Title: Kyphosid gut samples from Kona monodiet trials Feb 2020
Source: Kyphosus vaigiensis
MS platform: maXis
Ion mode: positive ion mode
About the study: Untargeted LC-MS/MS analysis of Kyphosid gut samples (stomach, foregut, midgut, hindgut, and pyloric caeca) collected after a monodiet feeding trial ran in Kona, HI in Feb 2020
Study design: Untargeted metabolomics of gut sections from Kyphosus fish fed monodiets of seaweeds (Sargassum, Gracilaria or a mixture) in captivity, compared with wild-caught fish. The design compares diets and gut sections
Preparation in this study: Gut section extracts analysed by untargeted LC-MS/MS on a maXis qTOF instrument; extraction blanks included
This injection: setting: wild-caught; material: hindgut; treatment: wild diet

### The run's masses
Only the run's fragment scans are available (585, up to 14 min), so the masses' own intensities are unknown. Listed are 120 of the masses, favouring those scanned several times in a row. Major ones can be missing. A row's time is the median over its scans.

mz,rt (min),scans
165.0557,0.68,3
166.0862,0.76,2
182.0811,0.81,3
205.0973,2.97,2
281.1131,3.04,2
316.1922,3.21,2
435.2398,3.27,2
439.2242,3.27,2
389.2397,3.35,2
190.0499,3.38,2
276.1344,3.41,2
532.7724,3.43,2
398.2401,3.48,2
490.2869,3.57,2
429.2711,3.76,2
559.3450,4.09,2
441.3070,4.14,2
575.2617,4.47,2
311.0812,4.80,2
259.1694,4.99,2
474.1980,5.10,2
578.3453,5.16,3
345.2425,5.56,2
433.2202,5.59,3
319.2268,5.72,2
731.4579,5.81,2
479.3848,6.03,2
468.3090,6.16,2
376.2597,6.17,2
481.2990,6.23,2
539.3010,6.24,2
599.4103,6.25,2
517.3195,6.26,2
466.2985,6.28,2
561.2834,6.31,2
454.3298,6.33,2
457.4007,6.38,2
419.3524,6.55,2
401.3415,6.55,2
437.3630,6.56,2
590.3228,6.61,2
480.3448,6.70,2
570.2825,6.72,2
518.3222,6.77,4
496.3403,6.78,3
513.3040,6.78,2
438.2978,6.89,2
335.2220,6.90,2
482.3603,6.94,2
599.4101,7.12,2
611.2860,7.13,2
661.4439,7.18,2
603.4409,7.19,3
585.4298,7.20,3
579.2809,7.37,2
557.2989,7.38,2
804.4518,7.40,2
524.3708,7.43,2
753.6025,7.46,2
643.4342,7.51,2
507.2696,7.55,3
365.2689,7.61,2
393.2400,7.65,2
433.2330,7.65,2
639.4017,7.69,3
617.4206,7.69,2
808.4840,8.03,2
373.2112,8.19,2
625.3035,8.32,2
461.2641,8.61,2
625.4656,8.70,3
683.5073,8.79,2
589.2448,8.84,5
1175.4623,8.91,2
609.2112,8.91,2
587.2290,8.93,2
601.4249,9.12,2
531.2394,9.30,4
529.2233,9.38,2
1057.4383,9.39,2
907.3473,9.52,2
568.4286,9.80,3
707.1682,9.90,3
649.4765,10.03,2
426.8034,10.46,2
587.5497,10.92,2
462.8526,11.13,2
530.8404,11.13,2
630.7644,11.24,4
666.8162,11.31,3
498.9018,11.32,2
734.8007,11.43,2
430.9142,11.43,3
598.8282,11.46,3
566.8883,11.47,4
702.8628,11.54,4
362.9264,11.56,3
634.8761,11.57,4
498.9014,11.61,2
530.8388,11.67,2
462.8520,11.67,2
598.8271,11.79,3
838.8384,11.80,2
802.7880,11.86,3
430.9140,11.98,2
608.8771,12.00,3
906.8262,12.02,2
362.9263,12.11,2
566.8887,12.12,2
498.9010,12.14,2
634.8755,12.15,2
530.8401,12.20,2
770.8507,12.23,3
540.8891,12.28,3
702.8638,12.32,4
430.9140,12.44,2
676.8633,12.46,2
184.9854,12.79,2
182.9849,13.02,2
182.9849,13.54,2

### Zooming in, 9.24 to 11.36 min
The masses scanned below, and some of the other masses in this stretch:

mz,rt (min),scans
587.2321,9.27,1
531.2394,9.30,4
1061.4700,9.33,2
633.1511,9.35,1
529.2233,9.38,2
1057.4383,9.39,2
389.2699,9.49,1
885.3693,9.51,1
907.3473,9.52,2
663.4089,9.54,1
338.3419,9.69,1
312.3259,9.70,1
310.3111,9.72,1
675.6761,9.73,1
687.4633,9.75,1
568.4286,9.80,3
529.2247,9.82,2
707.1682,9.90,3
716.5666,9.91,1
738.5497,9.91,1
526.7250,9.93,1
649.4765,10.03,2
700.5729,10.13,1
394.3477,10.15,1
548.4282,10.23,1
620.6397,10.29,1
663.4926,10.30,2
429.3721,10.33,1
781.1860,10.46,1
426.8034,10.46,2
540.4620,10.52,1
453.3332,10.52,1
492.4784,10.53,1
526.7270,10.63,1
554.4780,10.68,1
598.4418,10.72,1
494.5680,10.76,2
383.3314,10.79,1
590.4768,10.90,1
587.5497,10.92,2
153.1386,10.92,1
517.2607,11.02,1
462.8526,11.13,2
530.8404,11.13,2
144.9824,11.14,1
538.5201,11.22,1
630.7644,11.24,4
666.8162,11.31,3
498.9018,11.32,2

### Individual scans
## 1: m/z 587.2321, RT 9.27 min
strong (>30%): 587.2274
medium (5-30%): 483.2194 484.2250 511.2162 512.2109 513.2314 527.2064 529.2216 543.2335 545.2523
Precursor loses C2H2O3 to 513.2314.

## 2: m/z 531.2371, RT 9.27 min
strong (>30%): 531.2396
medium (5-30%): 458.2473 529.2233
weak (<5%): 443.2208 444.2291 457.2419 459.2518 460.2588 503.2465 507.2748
Best ion formula, uncertain: C33H31N4O3+.

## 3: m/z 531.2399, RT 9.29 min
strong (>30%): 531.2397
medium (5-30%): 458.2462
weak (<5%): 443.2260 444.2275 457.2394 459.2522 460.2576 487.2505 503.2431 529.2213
Best ion formula, uncertain: C33H31N4O3+. Estimated probability 0.58.
Annotated peaks: 531.2397 precursor | 503.2431 C32H31N4O2+ (CO lost) | 487.2505 C32H31N4O+ (CO2 lost) | 458.2462 C31H30N4+• | 457.2394 C31H29N4+ (C2H2O3 lost) | 443.2260 C32H29NO+•
Possible structures for C33H30N4O3 [M+H]+ (probability): 0.16 C=Cc1c(C)c2cc3nc(c4c5[nH]c(cc6nc(cc1[nH]2)C(C)=C6CC)c(C)c5C(=O)OC4=O)C(C=CC)=C3C (in silico) | 0.84 none of these

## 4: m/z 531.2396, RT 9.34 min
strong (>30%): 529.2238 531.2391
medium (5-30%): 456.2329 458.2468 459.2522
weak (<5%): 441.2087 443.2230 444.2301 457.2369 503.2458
Best ion formula, uncertain: C33H31N4O3+.

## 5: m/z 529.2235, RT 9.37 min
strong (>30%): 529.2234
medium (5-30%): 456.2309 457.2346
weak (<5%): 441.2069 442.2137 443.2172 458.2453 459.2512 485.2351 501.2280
Precursor loses CO to 501.2280, CO2 to 485.2351.

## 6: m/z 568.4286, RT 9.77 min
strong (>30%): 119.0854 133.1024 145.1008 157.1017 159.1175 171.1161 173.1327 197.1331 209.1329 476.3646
Low-mass fragments fit 173.1327 C13H17+, 159.1175 C12H15+, 157.1017 C12H13+, 145.1008 C11H13+, 119.0854 C9H11+.

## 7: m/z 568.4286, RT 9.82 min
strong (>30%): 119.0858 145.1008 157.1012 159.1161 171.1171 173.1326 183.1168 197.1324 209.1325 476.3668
Low-mass fragments fit 173.1326 C13H17+, 171.1171 C13H15+, 157.1012 C12H13+, 145.1008 C11H13+, 119.0858 C9H11+. Candidate ion formulas, none certain: C36H59NO2P+, score 0.09.

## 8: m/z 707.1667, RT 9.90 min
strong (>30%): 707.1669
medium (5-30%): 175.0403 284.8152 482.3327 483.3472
Likely siloxane background ion. A better scan would help confirm this. Estimated probability 0.81.

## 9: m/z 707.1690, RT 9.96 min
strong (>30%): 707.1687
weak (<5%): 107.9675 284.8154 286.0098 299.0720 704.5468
Likely siloxane background ion. A better scan would help confirm this. Estimated probability 0.93.

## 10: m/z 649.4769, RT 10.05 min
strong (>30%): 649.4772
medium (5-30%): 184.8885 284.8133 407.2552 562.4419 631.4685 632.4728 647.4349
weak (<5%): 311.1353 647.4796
Best ion formula, uncertain: C35H66N2NaO7+. A better scan would help confirm this.

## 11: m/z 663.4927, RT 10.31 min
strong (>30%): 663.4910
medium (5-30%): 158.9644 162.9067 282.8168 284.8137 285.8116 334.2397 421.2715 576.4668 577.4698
Composition C36H68N2NaO7+; not identified further. A better scan would help confirm this.

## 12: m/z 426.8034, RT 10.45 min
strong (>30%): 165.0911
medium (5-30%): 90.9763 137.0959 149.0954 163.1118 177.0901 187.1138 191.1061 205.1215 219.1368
Low-mass fragments fit 163.1118 C11H15O+, 137.0959 C9H13O+.

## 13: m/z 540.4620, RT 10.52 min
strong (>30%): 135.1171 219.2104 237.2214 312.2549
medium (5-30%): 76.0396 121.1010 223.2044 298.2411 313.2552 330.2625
Likely formula C32H61NO5 ([M+H]+, ion C32H62NO5+).

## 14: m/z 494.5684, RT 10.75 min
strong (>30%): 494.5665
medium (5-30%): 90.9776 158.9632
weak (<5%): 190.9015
Best ion formula, uncertain: C34H72N+. A better scan would help confirm this.

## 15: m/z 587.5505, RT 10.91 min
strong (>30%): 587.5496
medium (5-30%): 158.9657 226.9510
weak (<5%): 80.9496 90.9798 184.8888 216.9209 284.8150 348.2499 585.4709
Likely inorganic or metal-containing ion. Estimated probability 0.80.

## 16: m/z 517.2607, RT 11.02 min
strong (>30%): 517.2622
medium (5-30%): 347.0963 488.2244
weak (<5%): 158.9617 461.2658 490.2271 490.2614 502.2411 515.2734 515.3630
Candidate ion formulas, none certain: C23H42NaO11+, score 0.10; C29H41O6S+, score 0.08.

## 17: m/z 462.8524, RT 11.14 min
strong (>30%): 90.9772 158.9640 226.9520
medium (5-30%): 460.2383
Likely salt cluster ion: C4H8O10Cl2Na6K+. Estimated probability 0.87.

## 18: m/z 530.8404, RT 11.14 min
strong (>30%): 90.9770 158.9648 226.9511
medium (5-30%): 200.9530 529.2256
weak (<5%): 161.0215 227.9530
Likely salt cluster ion: C5H9O12Cl2Na7K+. Estimated probability 0.85.

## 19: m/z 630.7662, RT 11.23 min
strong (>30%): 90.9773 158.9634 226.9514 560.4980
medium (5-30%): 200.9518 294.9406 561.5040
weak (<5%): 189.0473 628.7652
Likely inorganic or metal-containing ion. Estimated probability 0.80.

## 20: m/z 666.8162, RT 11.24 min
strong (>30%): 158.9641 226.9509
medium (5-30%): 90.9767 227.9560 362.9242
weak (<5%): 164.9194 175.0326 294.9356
Likely inorganic or metal-containing ion. Estimated probability 0.80.

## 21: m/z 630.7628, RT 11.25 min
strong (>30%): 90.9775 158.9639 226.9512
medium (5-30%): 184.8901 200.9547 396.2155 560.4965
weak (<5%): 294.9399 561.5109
Likely inorganic or metal-containing ion. Estimated probability 0.80.

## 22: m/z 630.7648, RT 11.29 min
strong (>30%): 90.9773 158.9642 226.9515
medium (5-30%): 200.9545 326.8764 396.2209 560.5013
Likely inorganic or metal-containing ion. Estimated probability 0.80.

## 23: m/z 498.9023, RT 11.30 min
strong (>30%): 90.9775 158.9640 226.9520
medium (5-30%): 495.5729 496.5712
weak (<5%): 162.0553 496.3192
Likely salt cluster ion. Estimated probability 0.96.

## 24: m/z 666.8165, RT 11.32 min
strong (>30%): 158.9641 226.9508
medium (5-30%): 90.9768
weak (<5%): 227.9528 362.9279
Likely inorganic or metal-containing ion. Estimated probability 0.80.

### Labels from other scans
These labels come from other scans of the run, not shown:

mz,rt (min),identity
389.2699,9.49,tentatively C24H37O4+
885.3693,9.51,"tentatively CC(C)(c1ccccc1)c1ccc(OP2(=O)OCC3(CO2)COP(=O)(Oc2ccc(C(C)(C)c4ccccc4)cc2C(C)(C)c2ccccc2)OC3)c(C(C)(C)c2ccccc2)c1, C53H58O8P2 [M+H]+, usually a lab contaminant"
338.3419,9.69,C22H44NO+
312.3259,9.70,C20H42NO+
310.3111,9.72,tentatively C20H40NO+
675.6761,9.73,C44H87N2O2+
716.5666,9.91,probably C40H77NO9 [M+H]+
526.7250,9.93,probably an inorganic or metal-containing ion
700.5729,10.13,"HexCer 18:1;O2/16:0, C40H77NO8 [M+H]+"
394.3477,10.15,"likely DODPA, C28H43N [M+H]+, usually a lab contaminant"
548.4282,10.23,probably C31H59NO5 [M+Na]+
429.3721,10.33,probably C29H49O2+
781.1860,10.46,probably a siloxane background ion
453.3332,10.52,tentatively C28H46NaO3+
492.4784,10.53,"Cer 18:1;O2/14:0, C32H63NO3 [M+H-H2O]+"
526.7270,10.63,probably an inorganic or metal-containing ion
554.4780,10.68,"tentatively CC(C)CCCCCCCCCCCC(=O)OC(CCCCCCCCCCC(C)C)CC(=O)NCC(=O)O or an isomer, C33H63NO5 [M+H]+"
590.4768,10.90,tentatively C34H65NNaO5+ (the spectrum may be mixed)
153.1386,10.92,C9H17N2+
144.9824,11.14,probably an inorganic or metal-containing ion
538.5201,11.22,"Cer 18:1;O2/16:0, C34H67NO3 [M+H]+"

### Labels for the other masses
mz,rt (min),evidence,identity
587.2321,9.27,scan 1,no label
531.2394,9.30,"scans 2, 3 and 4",tentatively C33H31N4O3+
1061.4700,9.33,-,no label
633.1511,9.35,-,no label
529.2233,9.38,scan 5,no label
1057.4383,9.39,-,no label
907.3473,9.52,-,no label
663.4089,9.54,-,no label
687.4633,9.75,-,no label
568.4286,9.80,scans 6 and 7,no label
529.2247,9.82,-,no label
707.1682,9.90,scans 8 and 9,probably a siloxane background ion
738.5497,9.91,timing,probably [M+Na]+ of the molecule that gives 716.5666 (C40H77NO9)
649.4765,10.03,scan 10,tentatively C35H66N2NaO7+
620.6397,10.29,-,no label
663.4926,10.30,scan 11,probably C36H68N2NaO7+
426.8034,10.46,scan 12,no label
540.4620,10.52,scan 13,probably C32H61NO5 [M+H]+
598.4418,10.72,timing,probably [M+2Na-H]+ of the molecule that gives 554.4780 (C33H63NO5)
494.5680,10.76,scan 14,tentatively C34H72N+
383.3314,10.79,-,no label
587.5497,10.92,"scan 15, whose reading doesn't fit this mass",no label
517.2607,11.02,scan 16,no label
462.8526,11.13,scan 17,probably a salt cluster ion
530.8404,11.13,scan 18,probably a salt cluster ion
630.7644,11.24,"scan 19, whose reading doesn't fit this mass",no label
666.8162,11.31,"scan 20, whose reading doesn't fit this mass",no label
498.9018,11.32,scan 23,probably a salt cluster ion

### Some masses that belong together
- At 9.91 min, 2 masses probably come from one molecule, C40H77NO9: 716.5666 [M+H]+ and 738.5497 [M+Na]+.
- At 10.68 min, 2 masses probably come from one molecule, tentatively CC(C)CCCCCCCCCCCC(=O)OC(CCCCCCCCCCC(C)C)CC(=O)NCC(=O)O or an isomer (C33H63NO5): 554.4780 [M+H]+ and 598.4418 [M+2Na-H]+.